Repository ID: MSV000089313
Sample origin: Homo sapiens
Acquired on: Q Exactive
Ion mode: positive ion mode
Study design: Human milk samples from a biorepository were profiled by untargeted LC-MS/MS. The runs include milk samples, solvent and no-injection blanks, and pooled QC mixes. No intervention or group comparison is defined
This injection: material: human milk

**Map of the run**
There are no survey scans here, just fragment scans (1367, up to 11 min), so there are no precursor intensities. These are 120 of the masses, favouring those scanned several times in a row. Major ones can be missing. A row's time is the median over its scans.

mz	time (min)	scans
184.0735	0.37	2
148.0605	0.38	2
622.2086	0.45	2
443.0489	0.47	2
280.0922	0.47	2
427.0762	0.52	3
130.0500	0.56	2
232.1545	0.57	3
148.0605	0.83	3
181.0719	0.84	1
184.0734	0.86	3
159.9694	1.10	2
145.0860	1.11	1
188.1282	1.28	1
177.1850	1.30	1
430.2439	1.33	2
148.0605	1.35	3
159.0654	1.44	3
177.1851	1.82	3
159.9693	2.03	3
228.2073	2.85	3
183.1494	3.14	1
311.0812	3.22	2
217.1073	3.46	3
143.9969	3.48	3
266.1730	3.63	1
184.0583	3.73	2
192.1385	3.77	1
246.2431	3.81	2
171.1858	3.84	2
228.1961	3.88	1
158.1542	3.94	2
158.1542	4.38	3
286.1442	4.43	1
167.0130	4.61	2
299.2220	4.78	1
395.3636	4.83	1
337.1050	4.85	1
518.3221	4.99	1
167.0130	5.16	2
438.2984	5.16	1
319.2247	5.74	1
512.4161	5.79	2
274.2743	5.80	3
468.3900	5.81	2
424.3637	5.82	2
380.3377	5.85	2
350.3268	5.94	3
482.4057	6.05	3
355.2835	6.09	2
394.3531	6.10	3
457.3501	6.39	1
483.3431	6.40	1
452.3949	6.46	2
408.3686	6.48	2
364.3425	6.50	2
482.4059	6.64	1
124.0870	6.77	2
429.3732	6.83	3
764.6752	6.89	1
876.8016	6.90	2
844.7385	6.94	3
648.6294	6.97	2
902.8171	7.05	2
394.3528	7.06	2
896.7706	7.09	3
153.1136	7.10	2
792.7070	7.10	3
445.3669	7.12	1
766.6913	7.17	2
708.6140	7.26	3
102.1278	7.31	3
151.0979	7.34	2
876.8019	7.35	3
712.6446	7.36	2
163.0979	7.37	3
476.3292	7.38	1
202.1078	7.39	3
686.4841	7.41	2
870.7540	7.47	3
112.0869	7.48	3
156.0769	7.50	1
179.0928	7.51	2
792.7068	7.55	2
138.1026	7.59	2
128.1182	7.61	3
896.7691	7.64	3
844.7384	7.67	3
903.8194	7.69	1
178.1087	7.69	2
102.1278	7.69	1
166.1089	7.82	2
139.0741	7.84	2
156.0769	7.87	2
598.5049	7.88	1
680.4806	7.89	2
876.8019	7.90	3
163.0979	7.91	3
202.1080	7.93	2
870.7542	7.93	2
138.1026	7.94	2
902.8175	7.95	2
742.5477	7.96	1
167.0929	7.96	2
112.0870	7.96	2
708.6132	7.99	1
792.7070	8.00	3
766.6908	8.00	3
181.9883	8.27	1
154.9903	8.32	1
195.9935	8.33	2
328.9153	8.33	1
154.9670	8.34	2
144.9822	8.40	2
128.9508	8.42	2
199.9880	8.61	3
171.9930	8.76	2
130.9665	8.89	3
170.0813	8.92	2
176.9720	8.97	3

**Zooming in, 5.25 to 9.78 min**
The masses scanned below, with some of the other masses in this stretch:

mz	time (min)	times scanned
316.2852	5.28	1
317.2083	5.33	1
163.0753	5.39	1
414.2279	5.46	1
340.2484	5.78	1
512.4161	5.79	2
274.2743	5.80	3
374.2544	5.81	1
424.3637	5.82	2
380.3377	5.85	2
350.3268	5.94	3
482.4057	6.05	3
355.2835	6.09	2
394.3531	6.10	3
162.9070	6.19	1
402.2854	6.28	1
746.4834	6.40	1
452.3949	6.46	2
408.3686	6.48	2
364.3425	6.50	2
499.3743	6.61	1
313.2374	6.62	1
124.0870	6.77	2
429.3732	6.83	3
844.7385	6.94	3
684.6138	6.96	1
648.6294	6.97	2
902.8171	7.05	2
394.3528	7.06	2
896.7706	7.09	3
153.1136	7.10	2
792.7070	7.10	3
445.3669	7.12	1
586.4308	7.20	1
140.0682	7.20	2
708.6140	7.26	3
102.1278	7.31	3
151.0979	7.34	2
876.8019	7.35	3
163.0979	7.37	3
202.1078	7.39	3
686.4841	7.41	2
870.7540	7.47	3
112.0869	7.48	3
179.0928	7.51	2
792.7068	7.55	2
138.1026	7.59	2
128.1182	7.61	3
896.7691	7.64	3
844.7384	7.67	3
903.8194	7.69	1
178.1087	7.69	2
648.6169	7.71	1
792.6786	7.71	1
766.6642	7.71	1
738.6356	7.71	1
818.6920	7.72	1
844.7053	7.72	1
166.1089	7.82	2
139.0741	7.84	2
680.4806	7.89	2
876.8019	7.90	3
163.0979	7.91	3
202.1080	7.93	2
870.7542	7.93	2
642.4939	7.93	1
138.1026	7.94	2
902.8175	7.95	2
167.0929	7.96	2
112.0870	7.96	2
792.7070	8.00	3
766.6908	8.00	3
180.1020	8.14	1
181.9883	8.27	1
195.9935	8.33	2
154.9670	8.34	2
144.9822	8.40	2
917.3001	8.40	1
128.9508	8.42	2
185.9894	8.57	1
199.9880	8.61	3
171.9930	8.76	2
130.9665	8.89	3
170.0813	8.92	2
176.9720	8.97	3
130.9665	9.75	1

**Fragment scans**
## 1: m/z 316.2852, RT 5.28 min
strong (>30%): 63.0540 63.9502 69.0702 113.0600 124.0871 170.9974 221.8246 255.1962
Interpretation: Best ion formula, uncertain: C18H38NO3+.

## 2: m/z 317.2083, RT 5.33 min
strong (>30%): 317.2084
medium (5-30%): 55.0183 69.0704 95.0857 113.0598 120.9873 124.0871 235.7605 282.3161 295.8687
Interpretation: Best ion formula, uncertain: C18H30NaO3+. This ion alone may not settle the call.

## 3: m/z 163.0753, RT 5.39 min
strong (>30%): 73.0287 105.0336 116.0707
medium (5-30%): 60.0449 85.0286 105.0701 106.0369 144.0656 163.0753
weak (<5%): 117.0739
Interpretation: Composition C10H11O2+; not identified further. (p = 1.00).
Structure candidates for C10H10O2 [M+H]+, most likely first: Benzoylacetone, CC(=O)CC(=O)c1ccccc1: 38%; Allyl benzoate, C=CCOC(=O)c1ccccc1: 10%; not listed: 52%
Peak formulas, by exact mass: 73.0287 = C3H5O2+ (loss of C7H6); 85.0286 = C4H5O2+ (loss of C6H6); 105.0336 = C7H5O+ (loss of C3H6O); 105.0701 = C8H9+ (loss of C2H2O2); 163.0753 = precursor

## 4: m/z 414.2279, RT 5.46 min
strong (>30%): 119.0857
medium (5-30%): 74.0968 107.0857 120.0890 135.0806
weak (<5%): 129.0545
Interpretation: Ion C24H32NO5+, likely [M+NH4]+ of C24H28O5; structure open. (p = 0.93).
Peak formulas, by exact mass: 107.0857 = C8H11+; 119.0857 = C9H11+; 129.0545 = C6H9O3+; 135.0806 = C9H11O+

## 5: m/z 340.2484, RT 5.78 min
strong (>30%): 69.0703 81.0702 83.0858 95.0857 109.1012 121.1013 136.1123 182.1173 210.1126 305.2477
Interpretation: Best ion formula, uncertain: C19H34NO4+. (p = 0.79).
Peak formulas, by exact mass: 69.0703 = C5H9+; 81.0702 = C6H9+; 83.0858 = C6H11+; 95.0857 = C7H11+; 109.1012 = C8H13+; 121.1013 = C9H13+; 182.1173 = C10H16NO2+ (loss of C9H18O2); 210.1126 = C11H16NO3+ (loss of C8H18O)

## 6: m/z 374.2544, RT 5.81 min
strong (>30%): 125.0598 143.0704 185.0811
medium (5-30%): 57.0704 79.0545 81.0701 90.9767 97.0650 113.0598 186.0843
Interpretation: Ion C19H36NO6+, likely [M+NH4]+ of C19H32O6; structure open. (p = 0.85).
Peak formulas, by exact mass: 57.0704 = C4H9+; 79.0545 = C6H7+; 81.0701 = C6H9+; 97.0650 = C6H9O+; 113.0598 = C6H9O2+; 125.0598 = C7H9O2+; 143.0704 = C7H11O3+; 185.0811 = C9H13O4+ (loss of C10H23NO2)

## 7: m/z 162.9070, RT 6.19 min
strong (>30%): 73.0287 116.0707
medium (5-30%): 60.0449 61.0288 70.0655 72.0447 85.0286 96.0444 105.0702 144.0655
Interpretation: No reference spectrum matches. No formula scored well.

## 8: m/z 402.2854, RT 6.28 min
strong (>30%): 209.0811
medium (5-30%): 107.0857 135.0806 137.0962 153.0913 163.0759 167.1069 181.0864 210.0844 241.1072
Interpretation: Best ion formula, uncertain: C21H40NO6+. (p = 0.88).
Peak formulas, by exact mass: 107.0857 = C8H11+; 135.0806 = C9H11O+; 137.0962 = C9H13O+; 153.0913 = C9H13O2+; 163.0759 = C10H11O2+; 167.1069 = C10H15O2+; 181.0864 = C10H13O3+; 209.0811 = C11H13O4+

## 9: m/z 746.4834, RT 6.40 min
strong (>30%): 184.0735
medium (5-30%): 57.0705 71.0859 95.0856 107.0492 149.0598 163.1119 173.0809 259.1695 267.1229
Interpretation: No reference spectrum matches. Candidate ion formulas, none certain: C42H68NO10+ 0.29. By mass alone: 173.0809 C8H13O4+, 163.1119 C11H15O+, 107.0492 C7H7O+, 95.0856 C7H11+, 71.0859 C5H11+.

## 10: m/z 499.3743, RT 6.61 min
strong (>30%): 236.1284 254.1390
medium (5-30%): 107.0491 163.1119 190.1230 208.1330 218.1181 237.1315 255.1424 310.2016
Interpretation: Best ion formula, uncertain: C27H51N2O6+. (p = 0.61).
Peak formulas, by exact mass: 107.0491 = C7H7O+; 163.1119 = C11H15O+; 190.1230 = C12H16NO+; 208.1330 = C12H18NO2+; 218.1181 = C13H16NO2+; 236.1284 = C13H18NO3+; 254.1390 = C13H20NO4+; 310.2016 = C17H28NO4+ (loss of C10H23NO2)

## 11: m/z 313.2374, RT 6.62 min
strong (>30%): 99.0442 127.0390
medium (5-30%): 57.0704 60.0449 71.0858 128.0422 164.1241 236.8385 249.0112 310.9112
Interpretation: Ion C18H33O4+, likely [M+H]+ of C18H32O4; structure open. (p = 0.90).
Peak formulas, by exact mass: 57.0704 = C4H9+; 71.0858 = C5H11+; 99.0442 = C5H7O2+; 127.0390 = C6H7O3+ (loss of C12H26O)

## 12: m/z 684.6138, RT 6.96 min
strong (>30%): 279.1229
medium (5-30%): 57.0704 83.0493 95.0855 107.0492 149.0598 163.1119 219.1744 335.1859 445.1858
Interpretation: Composition C41H82NO6+; not identified further.

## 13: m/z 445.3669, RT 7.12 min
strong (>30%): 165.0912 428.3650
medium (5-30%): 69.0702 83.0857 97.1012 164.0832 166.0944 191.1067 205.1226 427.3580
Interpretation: Ion C29H49O3+, likely [M+H]+ of C29H48O3; structure open. (p = 0.87). Likely class: Prenol lipids.
Structure candidates for C29H48O3 [M+H]+, most likely first: Cc1c(C)c2c(c(C)c1O)CC(=O)C(C)(CCCC(C)CCCC(C)CCCC(C)C)O2: 17%; Cc1c(C)c2c(c(C)c1O)CCC(C)(CCCC(C)CCCC(C)CCCC1(C)CO1)O2 (in silico): 6%; not listed: 77%
Peak formulas, by exact mass: 69.0702 = C5H9+; 83.0857 = C6H11+; 97.1012 = C7H13+; 164.0832 = C10H12O2+•; 165.0912 = C10H13O2+; 191.1067 = C12H15O2+; 205.1226 = C13H17O2+; 427.3580 = C29H47O2+ (loss of H2O); 428.3650 = C29H48O2+•

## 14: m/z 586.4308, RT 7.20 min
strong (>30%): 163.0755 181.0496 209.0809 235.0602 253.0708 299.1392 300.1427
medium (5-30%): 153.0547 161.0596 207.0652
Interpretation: Ion C32H60NO8+, likely [M+NH4]+ of C32H56O8; structure open. (p = 0.76).
Peak formulas, by exact mass: 153.0547 = C8H9O3+; 161.0596 = C10H9O2+; 163.0755 = C10H11O2+; 181.0496 = C9H9O4+; 207.0652 = C11H11O4+; 209.0809 = C11H13O4+; 235.0602 = C12H11O5+; 253.0708 = C12H13O6+

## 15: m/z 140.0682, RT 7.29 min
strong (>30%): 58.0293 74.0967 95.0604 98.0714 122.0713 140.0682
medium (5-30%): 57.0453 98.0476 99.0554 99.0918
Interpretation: Composition C5H11NNaO2+; not identified further. This ion alone may not settle the call.

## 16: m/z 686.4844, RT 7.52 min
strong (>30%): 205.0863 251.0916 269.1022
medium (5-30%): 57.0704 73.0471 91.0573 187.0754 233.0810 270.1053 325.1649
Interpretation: Ion C37H68NO10+, likely [M+NH4]+ of C37H64O10; structure open. (p = 0.71).
Peak formulas, by exact mass: 57.0704 = C4H9+; 187.0754 = C12H11O2+; 205.0863 = C12H13O3+; 233.0810 = C13H13O4+; 251.0916 = C13H15O5+; 269.1022 = C13H17O6+; 325.1649 = C17H25O6+

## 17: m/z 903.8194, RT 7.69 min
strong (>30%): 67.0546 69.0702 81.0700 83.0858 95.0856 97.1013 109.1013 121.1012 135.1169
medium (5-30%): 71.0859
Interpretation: Best ion formula, uncertain: C57H108NO6+.

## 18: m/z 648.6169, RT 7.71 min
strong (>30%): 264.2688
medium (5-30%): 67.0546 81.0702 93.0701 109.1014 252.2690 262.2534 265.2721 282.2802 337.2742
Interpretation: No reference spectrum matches. No formula scored well. By mass alone: 109.1014 C8H13+, 93.0701 C7H9+, 81.0702 C6H9+, 67.0546 C5H7+.

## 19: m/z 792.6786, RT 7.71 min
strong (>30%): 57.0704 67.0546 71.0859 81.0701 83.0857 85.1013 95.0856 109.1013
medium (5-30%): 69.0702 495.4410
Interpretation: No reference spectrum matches. No formula scored well. By mass alone: 109.1013 C8H13+, 95.0856 C7H11+, 85.1013 C6H13+, 83.0857 C6H11+, 81.0701 C6H9+, 71.0859 C5H11+, 69.0702 C5H9+, 67.0546 C5H7+, 57.0704 C4H9+.

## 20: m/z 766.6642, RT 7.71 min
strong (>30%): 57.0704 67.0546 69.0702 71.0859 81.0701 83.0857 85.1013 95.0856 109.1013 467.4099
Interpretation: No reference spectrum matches. No formula scored well. By mass alone: 109.1013 C8H13+, 95.0856 C7H11+, 85.1013 C6H13+, 83.0857 C6H11+, 81.0701 C6H9+, 71.0859 C5H11+, 69.0702 C5H9+, 67.0546 C5H7+, 57.0704 C4H9+.

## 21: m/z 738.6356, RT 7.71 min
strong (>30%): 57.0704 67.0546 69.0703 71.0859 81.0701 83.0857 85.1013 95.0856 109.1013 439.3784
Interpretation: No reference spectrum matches. Candidate ion formulas, none certain: C43H84N3O6+ 0.24. By mass alone: 109.1013 C8H13+, 95.0856 C7H11+, 85.1013 C6H13+, 83.0857 C6H11+, 81.0701 C6H9+, 71.0859 C5H11+, 69.0703 C5H9+, 67.0546 C5H7+, 57.0704 C4H9+.

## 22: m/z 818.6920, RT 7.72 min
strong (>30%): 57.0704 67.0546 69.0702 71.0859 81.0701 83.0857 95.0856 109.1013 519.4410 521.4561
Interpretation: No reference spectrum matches. No formula scored well. By mass alone: 109.1013 C8H13+, 95.0856 C7H11+, 83.0857 C6H11+, 81.0701 C6H9+, 71.0859 C5H11+, 69.0702 C5H9+, 67.0546 C5H7+, 57.0704 C4H9+.

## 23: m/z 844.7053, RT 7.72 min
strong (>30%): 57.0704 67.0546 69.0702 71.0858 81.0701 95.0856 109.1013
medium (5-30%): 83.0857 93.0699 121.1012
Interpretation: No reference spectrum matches. No formula scored well. By mass alone: 121.1012 C9H13+, 109.1013 C8H13+, 95.0856 C7H11+, 93.0699 C7H9+, 83.0857 C6H11+, 81.0701 C6H9+, 71.0858 C5H11+, 69.0702 C5H9+, 67.0546 C5H7+, 57.0704 C4H9+.

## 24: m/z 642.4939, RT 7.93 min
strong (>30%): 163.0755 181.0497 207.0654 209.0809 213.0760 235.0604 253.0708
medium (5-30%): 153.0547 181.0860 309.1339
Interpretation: Ion C36H68NO8+, likely [M+NH4]+ of C36H64O8; structure open. This scan alone may not settle the call. (p = 0.73).
Peak formulas, by exact mass: 153.0547 = C8H9O3+; 163.0755 = C10H11O2+; 181.0497 = C9H9O4+; 181.0860 = C10H13O3+; 207.0654 = C11H11O4+; 209.0809 = C11H13O4+; 213.0760 = C10H13O5+; 235.0604 = C12H11O5+; 253.0708 = C12H13O6+; 309.1339 = C16H21O6+

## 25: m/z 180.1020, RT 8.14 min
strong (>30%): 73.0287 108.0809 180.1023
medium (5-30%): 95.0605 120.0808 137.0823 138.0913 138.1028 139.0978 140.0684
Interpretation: Ion C10H14NO2+, likely [M+H]+ of C10H13NO2; structure open. (p = 0.82).
Peak formulas, by exact mass: 73.0287 = C3H5O2+ (loss of C7H9N); 108.0809 = C7H10N+ (loss of C3H4O2); 120.0808 = C8H10N+ (loss of C2H4O2); 138.0913 = C8H12NO+ (loss of C2H2O); 180.1023 = precursor

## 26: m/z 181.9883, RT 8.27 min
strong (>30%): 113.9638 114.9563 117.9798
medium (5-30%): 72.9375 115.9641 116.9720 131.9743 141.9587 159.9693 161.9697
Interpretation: Likely inorganic or metal-containing ion. (p = 0.80)

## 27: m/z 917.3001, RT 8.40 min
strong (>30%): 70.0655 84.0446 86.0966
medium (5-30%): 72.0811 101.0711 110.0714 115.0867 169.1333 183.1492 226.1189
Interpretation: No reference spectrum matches. No formula scored well. By mass alone: 169.1333 C9H17N2O+, 115.0867 C5H11N2O+, 110.0714 C5H8N3+, 101.0711 C4H9N2O+, 86.0966 C5H12N+, 84.0446 C4H6NO+, 72.0811 C4H10N+, 70.0655 C4H8N+. Possible markers: 86.0966 (leucine or isoleucine immonium), 84.0446 (glutamate or glutamine fragment), 70.0655 (proline immonium).

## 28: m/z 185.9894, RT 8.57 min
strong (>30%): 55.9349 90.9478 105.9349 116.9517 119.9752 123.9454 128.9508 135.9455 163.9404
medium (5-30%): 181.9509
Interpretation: Likely inorganic or metal-containing ion. (p = 0.80)

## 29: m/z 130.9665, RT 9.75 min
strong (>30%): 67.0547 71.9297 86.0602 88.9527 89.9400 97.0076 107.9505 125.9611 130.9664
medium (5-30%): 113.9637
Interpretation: Probably not a sample metabolite as such: iron adduct ion, FeC2H5NO2+. (p = 0.97)

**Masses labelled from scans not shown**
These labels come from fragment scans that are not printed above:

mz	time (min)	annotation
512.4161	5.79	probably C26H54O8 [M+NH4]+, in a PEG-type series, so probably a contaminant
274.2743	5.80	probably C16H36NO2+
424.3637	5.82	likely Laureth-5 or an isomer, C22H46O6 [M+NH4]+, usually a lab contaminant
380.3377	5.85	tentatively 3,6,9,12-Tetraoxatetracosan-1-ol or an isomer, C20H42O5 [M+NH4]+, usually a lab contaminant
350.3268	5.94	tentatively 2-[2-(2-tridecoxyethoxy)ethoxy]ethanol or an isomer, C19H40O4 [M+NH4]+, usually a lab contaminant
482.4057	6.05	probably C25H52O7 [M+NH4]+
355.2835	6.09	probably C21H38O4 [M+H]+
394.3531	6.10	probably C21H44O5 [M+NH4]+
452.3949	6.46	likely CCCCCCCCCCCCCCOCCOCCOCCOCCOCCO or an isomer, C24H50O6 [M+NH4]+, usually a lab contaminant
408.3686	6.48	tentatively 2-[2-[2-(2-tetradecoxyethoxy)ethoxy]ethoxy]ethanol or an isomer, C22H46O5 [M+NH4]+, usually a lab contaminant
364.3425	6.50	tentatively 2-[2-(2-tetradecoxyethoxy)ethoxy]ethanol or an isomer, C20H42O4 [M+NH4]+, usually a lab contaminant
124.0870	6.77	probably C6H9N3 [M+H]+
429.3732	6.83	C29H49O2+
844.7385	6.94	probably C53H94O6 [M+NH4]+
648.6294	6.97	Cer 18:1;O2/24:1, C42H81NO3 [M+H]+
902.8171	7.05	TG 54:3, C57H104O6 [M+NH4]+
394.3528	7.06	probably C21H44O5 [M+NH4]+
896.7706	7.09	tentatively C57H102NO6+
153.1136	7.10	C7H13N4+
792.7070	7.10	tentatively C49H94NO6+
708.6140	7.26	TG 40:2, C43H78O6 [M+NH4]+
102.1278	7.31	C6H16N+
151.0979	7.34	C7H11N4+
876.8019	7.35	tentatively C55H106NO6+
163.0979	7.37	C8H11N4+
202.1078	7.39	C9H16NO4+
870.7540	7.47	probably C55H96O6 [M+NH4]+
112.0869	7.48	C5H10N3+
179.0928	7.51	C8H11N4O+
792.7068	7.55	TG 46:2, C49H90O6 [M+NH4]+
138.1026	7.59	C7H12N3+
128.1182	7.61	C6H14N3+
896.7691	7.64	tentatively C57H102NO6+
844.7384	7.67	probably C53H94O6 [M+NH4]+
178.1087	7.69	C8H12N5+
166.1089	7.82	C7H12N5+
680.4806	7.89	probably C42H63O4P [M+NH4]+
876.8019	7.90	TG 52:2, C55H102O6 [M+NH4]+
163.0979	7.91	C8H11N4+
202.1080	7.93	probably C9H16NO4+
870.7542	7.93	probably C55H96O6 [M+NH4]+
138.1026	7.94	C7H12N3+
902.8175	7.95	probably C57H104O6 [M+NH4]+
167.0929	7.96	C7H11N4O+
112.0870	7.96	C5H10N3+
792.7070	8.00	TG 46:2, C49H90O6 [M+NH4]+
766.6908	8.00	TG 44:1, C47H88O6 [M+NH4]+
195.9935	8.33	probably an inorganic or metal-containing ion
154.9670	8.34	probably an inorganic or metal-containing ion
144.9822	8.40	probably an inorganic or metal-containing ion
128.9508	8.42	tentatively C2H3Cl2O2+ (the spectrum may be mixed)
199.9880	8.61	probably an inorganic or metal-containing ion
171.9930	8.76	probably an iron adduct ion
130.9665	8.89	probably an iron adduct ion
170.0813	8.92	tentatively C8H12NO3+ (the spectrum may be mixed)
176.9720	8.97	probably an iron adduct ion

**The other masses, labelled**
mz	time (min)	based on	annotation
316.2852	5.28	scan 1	tentatively C18H38NO3+
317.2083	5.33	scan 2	tentatively C18H30NaO3+
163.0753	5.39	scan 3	C10H11O2+
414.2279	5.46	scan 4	probably C24H28O5 [M+NH4]+
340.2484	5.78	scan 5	tentatively C19H34NO4+
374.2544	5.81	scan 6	probably C19H32O6 [M+NH4]+
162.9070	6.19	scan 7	not assigned
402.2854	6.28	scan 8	tentatively C21H40NO6+
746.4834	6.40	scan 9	not assigned
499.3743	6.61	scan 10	tentatively C27H51N2O6+
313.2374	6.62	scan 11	probably C18H32O4 [M+H]+
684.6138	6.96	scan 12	probably C41H82NO6+
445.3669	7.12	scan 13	probably C29H48O3 [M+H]+
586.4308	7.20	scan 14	probably C32H56O8 [M+NH4]+
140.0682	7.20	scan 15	probably C5H11NNaO2+
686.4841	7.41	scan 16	probably C37H64O10 [M+NH4]+
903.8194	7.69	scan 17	perhaps an isotope peak of C57H108NO6+
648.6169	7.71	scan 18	not assigned
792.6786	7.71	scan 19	not assigned
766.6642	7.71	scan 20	not assigned
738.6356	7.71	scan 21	not assigned
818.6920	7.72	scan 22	not assigned
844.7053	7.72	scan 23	not assigned
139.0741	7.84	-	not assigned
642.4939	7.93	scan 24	probably C36H64O8 [M+NH4]+
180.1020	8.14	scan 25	probably C10H13NO2 [M+H]+
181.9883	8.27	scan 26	probably an inorganic or metal-containing ion
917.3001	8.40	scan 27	not assigned
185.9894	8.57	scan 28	probably an inorganic or metal-containing ion
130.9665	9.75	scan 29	probably an iron adduct ion